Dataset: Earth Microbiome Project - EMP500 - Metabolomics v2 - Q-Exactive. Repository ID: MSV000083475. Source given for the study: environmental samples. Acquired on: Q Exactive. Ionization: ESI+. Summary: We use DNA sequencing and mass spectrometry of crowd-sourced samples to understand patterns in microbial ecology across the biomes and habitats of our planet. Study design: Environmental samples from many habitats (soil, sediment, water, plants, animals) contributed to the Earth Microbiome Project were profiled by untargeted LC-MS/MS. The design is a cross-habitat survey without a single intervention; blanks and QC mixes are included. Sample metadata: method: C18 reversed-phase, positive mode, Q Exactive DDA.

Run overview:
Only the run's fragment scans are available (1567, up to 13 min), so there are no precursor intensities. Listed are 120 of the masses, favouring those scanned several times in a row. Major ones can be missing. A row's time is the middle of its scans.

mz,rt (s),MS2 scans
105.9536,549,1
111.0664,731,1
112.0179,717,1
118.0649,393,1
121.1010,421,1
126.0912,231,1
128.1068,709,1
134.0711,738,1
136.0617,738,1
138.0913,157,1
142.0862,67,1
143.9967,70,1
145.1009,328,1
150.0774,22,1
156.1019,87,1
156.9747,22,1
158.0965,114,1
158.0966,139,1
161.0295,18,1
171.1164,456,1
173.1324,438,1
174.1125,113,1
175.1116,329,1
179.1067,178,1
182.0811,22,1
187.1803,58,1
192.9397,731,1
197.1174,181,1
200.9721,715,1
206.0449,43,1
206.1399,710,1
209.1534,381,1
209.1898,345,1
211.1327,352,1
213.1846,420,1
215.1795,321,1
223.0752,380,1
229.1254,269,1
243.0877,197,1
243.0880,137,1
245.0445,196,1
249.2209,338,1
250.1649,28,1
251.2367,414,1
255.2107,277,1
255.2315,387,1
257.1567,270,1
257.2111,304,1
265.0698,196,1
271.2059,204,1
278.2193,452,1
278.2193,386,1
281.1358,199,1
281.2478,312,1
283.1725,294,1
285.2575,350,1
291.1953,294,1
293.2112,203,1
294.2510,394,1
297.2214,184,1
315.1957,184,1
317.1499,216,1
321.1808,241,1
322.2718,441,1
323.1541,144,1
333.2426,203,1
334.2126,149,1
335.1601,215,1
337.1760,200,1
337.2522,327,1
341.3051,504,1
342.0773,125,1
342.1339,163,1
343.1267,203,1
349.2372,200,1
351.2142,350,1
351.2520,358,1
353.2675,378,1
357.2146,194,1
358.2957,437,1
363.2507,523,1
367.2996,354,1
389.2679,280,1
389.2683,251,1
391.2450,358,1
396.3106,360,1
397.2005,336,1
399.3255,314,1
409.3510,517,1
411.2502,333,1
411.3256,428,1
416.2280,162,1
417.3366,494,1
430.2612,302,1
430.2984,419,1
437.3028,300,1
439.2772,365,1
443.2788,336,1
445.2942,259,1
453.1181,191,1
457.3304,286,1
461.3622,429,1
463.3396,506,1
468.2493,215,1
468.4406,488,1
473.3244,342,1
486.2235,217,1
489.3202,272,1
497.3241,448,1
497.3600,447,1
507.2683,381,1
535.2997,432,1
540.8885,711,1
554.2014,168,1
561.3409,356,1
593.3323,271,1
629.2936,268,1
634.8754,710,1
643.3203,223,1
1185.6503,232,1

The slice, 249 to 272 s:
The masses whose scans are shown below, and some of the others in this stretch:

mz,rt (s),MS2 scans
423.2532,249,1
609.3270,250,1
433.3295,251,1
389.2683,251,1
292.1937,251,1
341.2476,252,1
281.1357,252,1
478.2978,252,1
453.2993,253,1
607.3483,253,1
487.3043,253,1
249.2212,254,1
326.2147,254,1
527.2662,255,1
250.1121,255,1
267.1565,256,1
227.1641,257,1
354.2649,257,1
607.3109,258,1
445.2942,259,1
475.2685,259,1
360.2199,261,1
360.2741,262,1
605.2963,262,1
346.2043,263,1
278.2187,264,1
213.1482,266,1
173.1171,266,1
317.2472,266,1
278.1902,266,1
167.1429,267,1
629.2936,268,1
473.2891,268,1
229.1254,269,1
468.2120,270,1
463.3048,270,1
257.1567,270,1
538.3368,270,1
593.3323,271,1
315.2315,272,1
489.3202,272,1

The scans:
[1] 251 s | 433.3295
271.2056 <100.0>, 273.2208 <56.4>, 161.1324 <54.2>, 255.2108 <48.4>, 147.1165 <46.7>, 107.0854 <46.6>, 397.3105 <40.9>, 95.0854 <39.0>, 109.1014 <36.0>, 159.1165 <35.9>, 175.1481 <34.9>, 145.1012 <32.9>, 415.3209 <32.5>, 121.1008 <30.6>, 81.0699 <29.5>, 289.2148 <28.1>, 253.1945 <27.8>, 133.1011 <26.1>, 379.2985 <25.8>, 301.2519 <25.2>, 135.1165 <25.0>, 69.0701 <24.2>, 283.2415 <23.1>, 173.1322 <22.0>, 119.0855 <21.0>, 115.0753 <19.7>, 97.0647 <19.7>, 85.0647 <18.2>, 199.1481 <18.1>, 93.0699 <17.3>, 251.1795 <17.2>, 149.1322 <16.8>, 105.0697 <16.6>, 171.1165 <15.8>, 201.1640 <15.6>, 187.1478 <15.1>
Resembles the [M+H]+ spectrum of 24-oxocholesterol (LMST01010133) (CC(C)C(=O)CCC(C)C1CCC2C3CC=C4CC(O)CCC4(C)C3CCC12C, m/z 401.3414); the precursor differs by +O2. Formula C27H44O4, [M+H]+. The formula is firmer than the structure.
Peaks:
  69.0701: C5H9+
  81.0699: C6H9+
  93.0699: C7H9+
  95.0854: C7H11+
  105.0697: C8H9+
  107.0854: C8H11+
  109.1014: C8H13+
  119.0855: C9H11+
  133.1011: C10H13+
  145.1012: C11H13+
  147.1165: C11H15+
  149.1322: C11H17+
  159.1165: C12H15+
  161.1324: C12H17+
  173.1322: C13H17+
  175.1481: C13H19+
  187.1478: C14H19+
  199.1481: C15H19+
  201.1640: C15H21+
  255.2108: C19H27+
  271.2056: C19H27O+
  273.2208: C19H29O+
  283.2415: C21H31+
  397.3105: C27H41O2+ (2 H2O lost)
  415.3209: C27H43O3+ (H2O lost)

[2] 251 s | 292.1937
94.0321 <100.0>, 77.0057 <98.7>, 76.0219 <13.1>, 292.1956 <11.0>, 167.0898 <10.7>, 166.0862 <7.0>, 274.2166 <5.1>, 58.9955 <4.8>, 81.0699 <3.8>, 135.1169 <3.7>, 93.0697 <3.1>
Ranked ion formulas (unconfirmed): C14H30NO3S+, score 0.83. Top candidate: [M+H]+ of C14H29NO3S. Under C14H30NO3S+: fragments: 94.0321 C2H8NOS+, 77.0057 C2H5OS+, 76.0219 C2H6NS+, 58.9955 C2H3S+. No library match. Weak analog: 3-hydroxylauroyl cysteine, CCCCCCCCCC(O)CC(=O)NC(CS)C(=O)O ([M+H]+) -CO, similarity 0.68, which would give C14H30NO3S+.

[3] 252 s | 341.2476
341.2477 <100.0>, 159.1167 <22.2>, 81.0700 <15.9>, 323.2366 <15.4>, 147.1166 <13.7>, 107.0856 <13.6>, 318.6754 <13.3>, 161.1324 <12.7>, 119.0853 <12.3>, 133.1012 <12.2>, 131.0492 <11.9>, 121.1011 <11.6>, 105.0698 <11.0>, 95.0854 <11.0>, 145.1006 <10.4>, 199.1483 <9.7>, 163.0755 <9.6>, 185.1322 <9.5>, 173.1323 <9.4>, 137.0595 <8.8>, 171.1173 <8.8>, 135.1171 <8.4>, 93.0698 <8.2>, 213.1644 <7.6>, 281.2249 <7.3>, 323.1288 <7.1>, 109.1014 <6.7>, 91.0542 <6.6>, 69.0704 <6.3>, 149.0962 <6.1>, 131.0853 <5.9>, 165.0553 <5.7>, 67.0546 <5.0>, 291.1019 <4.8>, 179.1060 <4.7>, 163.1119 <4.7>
Mass differences fit H2O to 323.2366. By mass alone: 173.1323 C13H17+, 163.1119 C11H15O+, 161.1324 C12H17+, 159.1167 C12H15+, 149.0962 C10H13O+, 147.1166 C11H15+, 145.1006 C11H13+, 133.1012 C10H13+, 131.0853 C10H11+, 119.0853 C9H11+, 109.1014 C8H13+, 107.0856 C8H11+, 105.0698 C8H9+, 95.0854 C7H11+, 93.0698 C7H9+, 91.0542 C7H7+, 81.0700 C6H9+, 67.0546 C5H7+. Formula: undetermined. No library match.

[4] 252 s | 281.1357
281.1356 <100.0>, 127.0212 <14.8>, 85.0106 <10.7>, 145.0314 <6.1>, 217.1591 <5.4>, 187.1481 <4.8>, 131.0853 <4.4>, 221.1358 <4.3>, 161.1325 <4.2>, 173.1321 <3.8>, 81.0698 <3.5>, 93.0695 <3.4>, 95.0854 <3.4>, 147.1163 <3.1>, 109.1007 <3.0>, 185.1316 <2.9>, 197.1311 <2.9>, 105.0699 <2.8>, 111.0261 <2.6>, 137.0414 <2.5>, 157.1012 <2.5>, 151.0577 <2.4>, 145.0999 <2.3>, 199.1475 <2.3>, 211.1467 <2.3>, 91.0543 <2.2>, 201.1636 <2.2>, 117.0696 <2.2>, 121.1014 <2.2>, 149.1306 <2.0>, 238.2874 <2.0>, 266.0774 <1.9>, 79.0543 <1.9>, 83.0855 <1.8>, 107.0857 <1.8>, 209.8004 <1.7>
The ion is C13H22NaO5+. This ion alone may not settle the call.

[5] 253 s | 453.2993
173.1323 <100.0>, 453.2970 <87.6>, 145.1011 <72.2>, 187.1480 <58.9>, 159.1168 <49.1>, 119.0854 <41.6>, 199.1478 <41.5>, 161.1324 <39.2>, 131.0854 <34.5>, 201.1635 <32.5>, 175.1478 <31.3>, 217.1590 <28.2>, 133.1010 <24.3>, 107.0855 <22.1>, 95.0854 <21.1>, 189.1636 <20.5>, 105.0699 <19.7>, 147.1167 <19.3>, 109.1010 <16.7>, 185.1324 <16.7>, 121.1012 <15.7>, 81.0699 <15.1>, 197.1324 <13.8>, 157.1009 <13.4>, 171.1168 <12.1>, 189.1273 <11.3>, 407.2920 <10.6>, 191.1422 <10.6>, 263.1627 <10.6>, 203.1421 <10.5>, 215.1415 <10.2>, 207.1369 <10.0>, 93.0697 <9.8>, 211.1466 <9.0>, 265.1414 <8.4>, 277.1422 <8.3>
The ion is C29H41O4+.
Peaks:
  81.0699: C6H9+
  93.0697: C7H9+
  95.0854: C7H11+
  105.0699: C8H9+
  107.0855: C8H11+
  109.1010: C8H13+
  119.0854: C9H11+
  131.0854: C10H11+
  133.1010: C10H13+
  145.1011: C11H13+
  147.1167: C11H15+
  157.1009: C12H13+
  159.1168: C12H15+
  161.1324: C12H17+
  171.1168: C13H15+
  173.1323: C13H17+
  175.1478: C13H19+
  185.1324: C14H17+
  187.1480: C14H19+
  189.1273: C13H17O+
  189.1636: C14H21+
  191.1422: C13H19O+
  197.1324: C15H17+
  199.1478: C15H19+
  201.1635: C15H21+
  203.1421: C14H19O+
  207.1369: C13H19O2+
  217.1590: C15H21O+
  277.1422: C16H21O4+
  453.2970: precursor

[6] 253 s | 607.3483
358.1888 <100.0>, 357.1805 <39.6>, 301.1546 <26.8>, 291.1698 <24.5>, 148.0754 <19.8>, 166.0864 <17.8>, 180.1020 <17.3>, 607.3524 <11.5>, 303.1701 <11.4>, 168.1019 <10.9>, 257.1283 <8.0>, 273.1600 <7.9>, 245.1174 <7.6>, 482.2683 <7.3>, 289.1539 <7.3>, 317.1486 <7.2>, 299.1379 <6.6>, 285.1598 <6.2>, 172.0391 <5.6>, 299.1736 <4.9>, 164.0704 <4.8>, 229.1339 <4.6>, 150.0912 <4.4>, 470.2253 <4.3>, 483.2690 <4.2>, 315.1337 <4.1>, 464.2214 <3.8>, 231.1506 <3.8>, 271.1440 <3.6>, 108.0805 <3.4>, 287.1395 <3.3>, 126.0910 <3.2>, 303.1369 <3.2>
By mass alone: 168.1019 C9H14NO2+, 166.0864 C9H12NO2+. Ranked ion formulas (unconfirmed): C34H47N4O6+, score 0.13. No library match.

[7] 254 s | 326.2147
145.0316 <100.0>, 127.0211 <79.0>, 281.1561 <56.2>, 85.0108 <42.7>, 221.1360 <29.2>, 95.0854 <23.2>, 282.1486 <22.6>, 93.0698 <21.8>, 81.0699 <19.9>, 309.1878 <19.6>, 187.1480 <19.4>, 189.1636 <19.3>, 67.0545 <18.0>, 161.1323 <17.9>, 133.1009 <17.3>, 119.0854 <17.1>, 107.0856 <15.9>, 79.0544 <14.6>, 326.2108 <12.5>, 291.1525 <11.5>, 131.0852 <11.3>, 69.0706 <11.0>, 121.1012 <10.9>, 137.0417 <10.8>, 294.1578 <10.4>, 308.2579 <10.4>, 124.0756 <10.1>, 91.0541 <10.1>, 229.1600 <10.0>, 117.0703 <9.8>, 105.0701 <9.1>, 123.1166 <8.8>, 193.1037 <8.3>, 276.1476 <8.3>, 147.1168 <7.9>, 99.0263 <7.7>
Ion C18H32NO2S+, likely [M+H]+ of C18H31NO2S; structure open.
Structure candidates for C18H31NO2S [M+H]+, most likely first:
  S-farnesylcysteine, CC(C)=CCCC(C)=CCCC(C)=CCSCC(N)C(=O)O (0.16)
  none of these (0.84)
Peaks:
  67.0545: C5H7+
  69.0706: C5H9+
  79.0544: C6H7+
  81.0699: C6H9+
  85.0108: C4H5S+
  91.0541: C7H7+
  93.0698: C7H9+
  95.0854: C7H11+
  99.0263: C5H7S+
  105.0701: C8H9+
  107.0856: C8H11+
  117.0703: C9H9+
  119.0854: C9H11+
  123.1166: C9H15+
  124.0756: C7H10NO+
  127.0211: C6H7OS+
  131.0852: C10H11+
  133.1009: C10H13+
  137.0417: C8H9S+
  145.0316: C6H9O2S+
  147.1168: C11H15+
  161.1323: C12H17+
  187.1480: C14H19+
  189.1636: C14H21+
  193.1037: C12H17S+
  281.1561: C16H25O2S+ (C2H7N lost)
  309.1878: C18H29O2S+ (NH3 lost)
  326.2108: precursor

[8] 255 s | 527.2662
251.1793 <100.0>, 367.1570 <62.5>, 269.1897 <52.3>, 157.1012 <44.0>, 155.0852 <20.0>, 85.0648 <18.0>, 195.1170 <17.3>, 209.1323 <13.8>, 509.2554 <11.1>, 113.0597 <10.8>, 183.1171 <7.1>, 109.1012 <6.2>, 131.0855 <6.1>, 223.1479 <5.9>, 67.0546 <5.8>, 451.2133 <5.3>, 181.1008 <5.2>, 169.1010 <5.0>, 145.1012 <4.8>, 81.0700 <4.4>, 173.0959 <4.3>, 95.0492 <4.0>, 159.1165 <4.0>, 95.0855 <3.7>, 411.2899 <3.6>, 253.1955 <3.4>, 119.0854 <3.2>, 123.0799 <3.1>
Mass differences fit H2O to 509.2554. Ranked ion formulas (unconfirmed): C27H43O8S+, score 0.72. Under C27H43O8S+: fragments: 509.2554 C27H41O7S+, 451.2133 C24H35O6S+, 367.1570 C19H27O5S+, 269.1897 C19H25O+, 251.1793 C19H23+, 223.1479 C17H19+, 209.1323 C16H17+, 195.1170 C15H15+, 183.1171 C14H15+, 181.1008 C14H13+, 173.0959 C12H13O+, 169.1010 C13H13+, 157.1012 C12H13+, 155.0852 C12H11+, 145.1012 C11H13+, 131.0855 C10H11+, 113.0597 C6H9O2+, 109.1012 C8H13+, 95.0492 C6H7O+, 85.0648 C5H9O+, 81.0700 C6H9+, 67.0546 C5H7+. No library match.

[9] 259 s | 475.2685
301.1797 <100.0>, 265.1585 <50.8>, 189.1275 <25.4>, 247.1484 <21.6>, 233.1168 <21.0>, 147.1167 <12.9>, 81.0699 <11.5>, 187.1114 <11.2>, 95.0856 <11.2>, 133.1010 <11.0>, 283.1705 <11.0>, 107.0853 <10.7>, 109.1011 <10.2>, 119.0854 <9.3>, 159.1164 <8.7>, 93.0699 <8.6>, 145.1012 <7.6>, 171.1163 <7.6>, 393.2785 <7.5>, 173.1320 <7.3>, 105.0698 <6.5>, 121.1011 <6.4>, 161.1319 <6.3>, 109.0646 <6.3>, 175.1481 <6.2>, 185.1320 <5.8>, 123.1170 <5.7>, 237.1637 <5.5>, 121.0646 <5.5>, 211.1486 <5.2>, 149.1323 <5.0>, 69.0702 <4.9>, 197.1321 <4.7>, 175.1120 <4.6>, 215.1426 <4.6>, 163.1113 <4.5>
Tentative composition C27H39O7+.
Peaks:
  69.0702: C5H9+
  81.0699: C6H9+
  93.0699: C7H9+
  95.0856: C7H11+
  105.0698: C8H9+
  107.0853: C8H11+
  109.0646: C7H9O+
  109.1011: C8H13+
  119.0854: C9H11+
  121.0646: C8H9O+
  123.1170: C9H15+
  133.1010: C10H13+
  145.1012: C11H13+
  147.1167: C11H15+
  149.1323: C11H17+
  159.1164: C12H15+
  161.1319: C12H17+
  163.1113: C11H15O+
  171.1163: C13H15+
  173.1320: C13H17+
  175.1120: C12H15O+
  175.1481: C13H19+
  185.1320: C14H17+
  187.1114: C13H15O+
  189.1275: C13H17O+
  197.1321: C15H17+
  211.1486: C16H19+
  215.1426: C15H19O+
  233.1168: C14H17O3+
  237.1637: C18H21+
  247.1484: C19H19+
  265.1585: C19H21O+
  301.1797: C19H25O3+

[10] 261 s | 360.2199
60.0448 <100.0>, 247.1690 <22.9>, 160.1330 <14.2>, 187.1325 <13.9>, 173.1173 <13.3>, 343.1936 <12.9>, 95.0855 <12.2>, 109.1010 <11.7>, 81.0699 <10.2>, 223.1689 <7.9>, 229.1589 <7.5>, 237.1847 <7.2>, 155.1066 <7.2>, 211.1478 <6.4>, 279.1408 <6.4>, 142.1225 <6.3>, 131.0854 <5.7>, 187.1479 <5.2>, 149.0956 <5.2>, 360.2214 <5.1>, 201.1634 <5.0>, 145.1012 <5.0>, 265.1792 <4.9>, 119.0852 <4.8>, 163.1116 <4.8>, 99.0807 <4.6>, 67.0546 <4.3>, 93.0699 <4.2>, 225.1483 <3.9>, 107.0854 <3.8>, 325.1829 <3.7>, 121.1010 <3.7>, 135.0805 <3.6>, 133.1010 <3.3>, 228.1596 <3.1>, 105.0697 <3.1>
Tentative composition C18H34NO4S+.
Peaks:
  60.0448: C2H6NO+
  67.0546: C5H7+
  81.0699: C6H9+
  93.0699: C7H9+
  95.0855: C7H11+
  99.0807: C6H11O+
  109.1010: C8H13+
  119.0852: C9H11+
  131.0854: C10H11+
  142.1225: C8H16NO+
  145.1012: C11H13+
  149.0956: C10H13O+
  155.1066: C9H15O2+
  160.1330: C8H18NO2+
  163.1116: C11H15O+
  173.1173: C9H17O3+
  187.1325: C10H19O3+
  187.1479: C14H19+
  201.1634: C15H21+
  211.1478: C16H19+
  223.1689: C14H23O2+
  229.1589: C16H21O+
  237.1847: C15H25O2+
  247.1690: C16H23O2+
  265.1792: C16H25O3+
  279.1408: C16H23O2S+
  343.1936: C18H31O4S+ (NH3 lost)
  360.2214: precursor

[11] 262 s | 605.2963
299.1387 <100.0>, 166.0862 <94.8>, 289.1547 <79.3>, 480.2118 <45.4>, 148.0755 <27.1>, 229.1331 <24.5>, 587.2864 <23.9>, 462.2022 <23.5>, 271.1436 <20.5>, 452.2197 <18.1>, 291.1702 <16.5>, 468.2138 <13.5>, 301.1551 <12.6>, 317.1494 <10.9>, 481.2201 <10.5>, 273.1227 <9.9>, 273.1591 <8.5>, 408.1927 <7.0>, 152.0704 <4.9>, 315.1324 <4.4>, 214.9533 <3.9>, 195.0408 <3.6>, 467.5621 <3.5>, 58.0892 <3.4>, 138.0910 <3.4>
Ion C33H41N4O7+, likely [M+H]+ of C33H40N4O7; structure open.
Peaks:
  148.0755: C9H10NO+
  152.0704: C8H10NO2+
  166.0862: C9H12NO2+
  229.1331: C14H17N2O+
  271.1436: C16H19N2O2+
  273.1227: C15H17N2O3+
  273.1591: C16H21N2O2+
  289.1547: C16H21N2O3+
  291.1702: C16H23N2O3+
  299.1387: C17H19N2O3+
  301.1551: C17H21N2O3+
  317.1494: C17H21N2O4+
  462.2022: C26H28N3O5+
  480.2118: C26H30N3O6+
  481.2201: C26H31N3O6+•
  587.2864: C33H39N4O6+ (H2O lost)

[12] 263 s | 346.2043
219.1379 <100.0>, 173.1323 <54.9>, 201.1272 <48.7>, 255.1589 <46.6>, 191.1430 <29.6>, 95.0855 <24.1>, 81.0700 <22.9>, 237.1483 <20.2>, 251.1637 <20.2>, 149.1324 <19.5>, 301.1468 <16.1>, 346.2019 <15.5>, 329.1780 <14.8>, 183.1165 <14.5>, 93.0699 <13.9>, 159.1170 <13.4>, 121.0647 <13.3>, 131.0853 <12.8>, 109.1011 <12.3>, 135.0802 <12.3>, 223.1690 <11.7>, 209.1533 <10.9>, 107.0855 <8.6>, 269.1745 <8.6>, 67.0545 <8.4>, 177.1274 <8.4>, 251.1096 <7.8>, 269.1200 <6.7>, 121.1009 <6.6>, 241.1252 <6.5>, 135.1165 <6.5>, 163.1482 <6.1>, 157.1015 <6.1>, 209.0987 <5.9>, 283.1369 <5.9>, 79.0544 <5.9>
Mass differences fit NH3 to 329.1780, C2H7N to 301.1468. Ranked ion formulas (unconfirmed): C17H32NO4S+, score 0.76. Under C17H32NO4S+: fragment formulas: 329.1780 C17H29O4S+, 301.1468 C15H25O4S+, 283.1369 C15H23O3S+, 269.1745 C15H25O4+, 269.1200 C14H21O3S+, 255.1589 C14H23O4+, 251.1637 C15H23O3+, 251.1096 C14H19O2S+, 241.1252 C13H21O2S+, 237.1483 C14H21O3+, 223.1690 C14H23O2+, 219.1379 C14H19O2+, 209.1533 C13H21O2+, 201.1272 C14H17O+, 191.1430 C13H19O+, 183.1165 C14H15+, 177.1274 C12H17O+, 173.1323 C13H17+, 163.1482 C12H19+, 159.1170 C12H15+, 157.1015 C12H13+, 149.1324 C11H17+, 135.0802 C9H11O+, 131.0853 C10H11+, 121.0647 C8H9O+, 109.1011 C8H13+, 107.0855 C8H11+, 95.0855 C7H11+, 93.0699 C7H9+, 81.0700 C6H9+, 79.0544 C6H7+, 67.0545 C5H7+. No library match.

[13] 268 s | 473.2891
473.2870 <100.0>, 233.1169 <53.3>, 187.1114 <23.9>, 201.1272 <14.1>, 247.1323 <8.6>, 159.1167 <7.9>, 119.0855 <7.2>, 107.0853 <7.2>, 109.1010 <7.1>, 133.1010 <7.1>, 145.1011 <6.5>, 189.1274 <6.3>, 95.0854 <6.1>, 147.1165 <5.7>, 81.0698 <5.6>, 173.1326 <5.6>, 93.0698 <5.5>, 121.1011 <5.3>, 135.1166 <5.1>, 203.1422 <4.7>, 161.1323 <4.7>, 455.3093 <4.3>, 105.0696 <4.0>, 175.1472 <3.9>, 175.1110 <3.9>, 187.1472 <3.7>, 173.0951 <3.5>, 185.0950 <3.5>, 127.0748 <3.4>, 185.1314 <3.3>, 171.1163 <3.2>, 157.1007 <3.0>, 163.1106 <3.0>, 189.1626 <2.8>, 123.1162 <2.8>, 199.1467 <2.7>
The ion is C28H41O6+.
Peaks:
  81.0698: C6H9+
  93.0698: C7H9+
  95.0854: C7H11+
  105.0696: C8H9+
  107.0853: C8H11+
  109.1010: C8H13+
  119.0855: C9H11+
  123.1162: C9H15+
  127.0748: C7H11O2+
  133.1010: C10H13+
  145.1011: C11H13+
  147.1165: C11H15+
  157.1007: C12H13+
  159.1167: C12H15+
  161.1323: C12H17+
  163.1106: C11H15O+
  171.1163: C13H15+
  173.0951: C12H13O+
  173.1326: C13H17+
  175.1110: C12H15O+
  175.1472: C13H19+
  185.0950: C13H13O+
  185.1314: C14H17+
  187.1114: C13H15O+
  187.1472: C14H19+
  189.1274: C13H17O+
  201.1272: C14H17O+
  203.1422: C14H19O+
  233.1169: C14H17O3+
  247.1323: C15H19O3+
  473.2870: precursor

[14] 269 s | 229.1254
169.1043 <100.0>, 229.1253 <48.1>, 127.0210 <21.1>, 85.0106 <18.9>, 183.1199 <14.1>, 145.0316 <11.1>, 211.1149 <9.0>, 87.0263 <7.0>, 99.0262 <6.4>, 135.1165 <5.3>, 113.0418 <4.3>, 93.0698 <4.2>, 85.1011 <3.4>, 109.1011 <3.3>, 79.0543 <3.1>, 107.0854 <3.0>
The ion is C12H21O2S+.
Peaks:
  85.0106: C4H5S+
  87.0263: C4H7S+
  93.0698: C7H9+
  99.0262: C5H7S+
  113.0418: C6H9S+
  127.0210: C6H7OS+
  145.0316: C6H9O2S+ (C6H12 lost)
  169.1043: C10H17S+ (C2H4O2 lost)
  183.1199: C11H19S+ (CH2O2 lost)
  211.1149: C12H19OS+ (H2O lost)
  229.1253: precursor

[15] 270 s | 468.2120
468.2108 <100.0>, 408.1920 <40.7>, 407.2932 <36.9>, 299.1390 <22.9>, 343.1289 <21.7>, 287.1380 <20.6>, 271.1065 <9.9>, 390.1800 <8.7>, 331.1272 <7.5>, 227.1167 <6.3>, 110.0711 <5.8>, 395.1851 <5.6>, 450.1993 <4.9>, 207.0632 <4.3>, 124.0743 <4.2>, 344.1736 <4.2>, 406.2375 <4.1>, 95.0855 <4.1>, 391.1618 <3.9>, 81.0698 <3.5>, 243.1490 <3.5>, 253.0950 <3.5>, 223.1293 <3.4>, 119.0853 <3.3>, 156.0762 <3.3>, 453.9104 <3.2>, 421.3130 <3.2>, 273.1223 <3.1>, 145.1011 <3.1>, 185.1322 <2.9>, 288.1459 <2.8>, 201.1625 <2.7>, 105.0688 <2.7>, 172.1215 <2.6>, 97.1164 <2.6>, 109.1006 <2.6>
Ion C25H30N3O6+, likely [M+H]+ of C25H29N3O6; structure open.
Structure candidates for C25H29N3O6 [M+H]+, most likely first:
  CCC1=C(C)C(=Cc2[nH]c(C=C3NC(=O)C(C)=C3CCC(=O)O)c(CCC(=O)O)c2C)NC1=O (in silico) (0.10)
  CCC1=C(C)C(=O)NC1=Cc1[nH]c(C=C2NC(=O)C(C)=C2CCC(=O)O)c(CCC(=O)O)c1C (in silico) (0.03)
  none of these (0.87)
Peaks:
  81.0698: C6H9+
  95.0855: C7H11+
  105.0688: C8H9+
  109.1006: C8H13+
  110.0711: C5H8N3+
  119.0853: C9H11+
  145.1011: C11H13+
  156.0762: C6H10N3O2+
  185.1322: C14H17+
  207.0632: C9H9N3O3+•
  223.1293: C8H19N2O5+
  227.1167: C14H15N2O+
  243.1490: C15H19N2O+
  273.1223: C15H17N2O3+
  287.1380: C16H19N2O3+
  299.1390: C17H19N2O3+
  343.1289: C18H19N2O5+
  344.1736: C19H24N2O4+•
  390.1800: C23H24N3O3+ (C2H6O3 lost)
  395.1851: C24H27O5+ (CH3N3O lost)
  408.1920: C23H26N3O4+ (C2H4O2 lost)
  468.2108: precursor

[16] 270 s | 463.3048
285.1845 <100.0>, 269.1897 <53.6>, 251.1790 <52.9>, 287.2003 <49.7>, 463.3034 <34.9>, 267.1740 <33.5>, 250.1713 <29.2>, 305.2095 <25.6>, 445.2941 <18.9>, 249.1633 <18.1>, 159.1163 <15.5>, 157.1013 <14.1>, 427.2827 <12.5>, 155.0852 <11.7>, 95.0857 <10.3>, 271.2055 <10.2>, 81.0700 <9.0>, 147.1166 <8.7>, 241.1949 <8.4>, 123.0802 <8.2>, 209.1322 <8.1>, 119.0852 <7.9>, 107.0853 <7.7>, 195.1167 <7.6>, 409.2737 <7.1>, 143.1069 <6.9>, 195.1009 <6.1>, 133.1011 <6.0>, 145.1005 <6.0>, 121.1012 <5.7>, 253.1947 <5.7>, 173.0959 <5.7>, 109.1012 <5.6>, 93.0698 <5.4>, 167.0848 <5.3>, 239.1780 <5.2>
The ion is C27H43O6+.
Peaks:
  81.0700: C6H9+
  93.0698: C7H9+
  95.0857: C7H11+
  107.0853: C8H11+
  109.1012: C8H13+
  119.0852: C9H11+
  123.0802: C8H11O+
  133.1011: C10H13+
  143.1069: C8H15O2+
  145.1005: C11H13+
  147.1166: C11H15+
  155.0852: C12H11+
  157.1013: C12H13+
  159.1163: C12H15+
  167.0848: C13H11+
  173.0959: C12H13O+
  195.1009: C11H15O3+
  195.1167: C15H15+
  209.1322: C16H17+
  241.1949: C18H25+
  249.1633: C19H21+
  250.1713: C19H22+•
  251.1790: C19H23+
  253.1947: C19H25+
  269.1897: C19H25O+
  271.2055: C19H27O+
  285.1845: C19H25O2+
  287.2003: C19H27O2+
  409.2737: C27H37O3+ (3 H2O lost)
  427.2827: C27H39O4+ (2 H2O lost)
  445.2941: C27H41O5+ (H2O lost)
  463.3034: precursor

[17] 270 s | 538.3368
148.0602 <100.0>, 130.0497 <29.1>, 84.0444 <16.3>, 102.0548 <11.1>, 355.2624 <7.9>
Ion C29H48NO8+, likely [M+H]+ of C29H47NO8; structure open.
Peaks:
  84.0444: C4H6NO+
  102.0548: C4H8NO2+
  130.0497: C5H8NO3+
  148.0602: C5H10NO4+
  355.2624: C24H35O2+

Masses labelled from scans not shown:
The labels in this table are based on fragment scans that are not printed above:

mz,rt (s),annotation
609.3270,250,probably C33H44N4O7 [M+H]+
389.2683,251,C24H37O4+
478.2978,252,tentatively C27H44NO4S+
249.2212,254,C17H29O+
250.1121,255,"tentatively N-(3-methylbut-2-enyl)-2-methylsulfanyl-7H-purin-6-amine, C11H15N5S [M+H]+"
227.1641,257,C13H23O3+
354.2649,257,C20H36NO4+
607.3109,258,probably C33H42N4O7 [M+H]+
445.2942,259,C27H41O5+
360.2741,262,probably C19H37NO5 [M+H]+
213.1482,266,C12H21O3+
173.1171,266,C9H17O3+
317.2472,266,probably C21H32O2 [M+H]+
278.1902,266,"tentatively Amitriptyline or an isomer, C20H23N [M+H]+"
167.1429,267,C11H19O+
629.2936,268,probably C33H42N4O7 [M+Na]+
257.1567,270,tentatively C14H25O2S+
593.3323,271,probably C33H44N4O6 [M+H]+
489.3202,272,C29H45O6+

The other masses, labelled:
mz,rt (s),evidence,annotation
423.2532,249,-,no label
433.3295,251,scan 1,probably C27H44O4 [M+H]+
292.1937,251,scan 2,no label
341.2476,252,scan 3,no label
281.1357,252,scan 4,probably C13H22NaO5+
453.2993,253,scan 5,C29H41O4+
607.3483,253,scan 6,no label
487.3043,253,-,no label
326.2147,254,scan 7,probably C18H31NO2S [M+H]+
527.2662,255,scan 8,no label
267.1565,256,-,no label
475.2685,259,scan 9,tentatively C27H39O7+
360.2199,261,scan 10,tentatively C18H34NO4S+
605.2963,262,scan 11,probably C33H40N4O7 [M+H]+
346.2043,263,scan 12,no label
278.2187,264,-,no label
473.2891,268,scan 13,C28H41O6+
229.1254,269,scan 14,C12H21O2S+
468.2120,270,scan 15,probably C25H29N3O6 [M+H]+
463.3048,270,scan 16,C27H43O6+
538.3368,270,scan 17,probably C29H47NO8 [M+H]+
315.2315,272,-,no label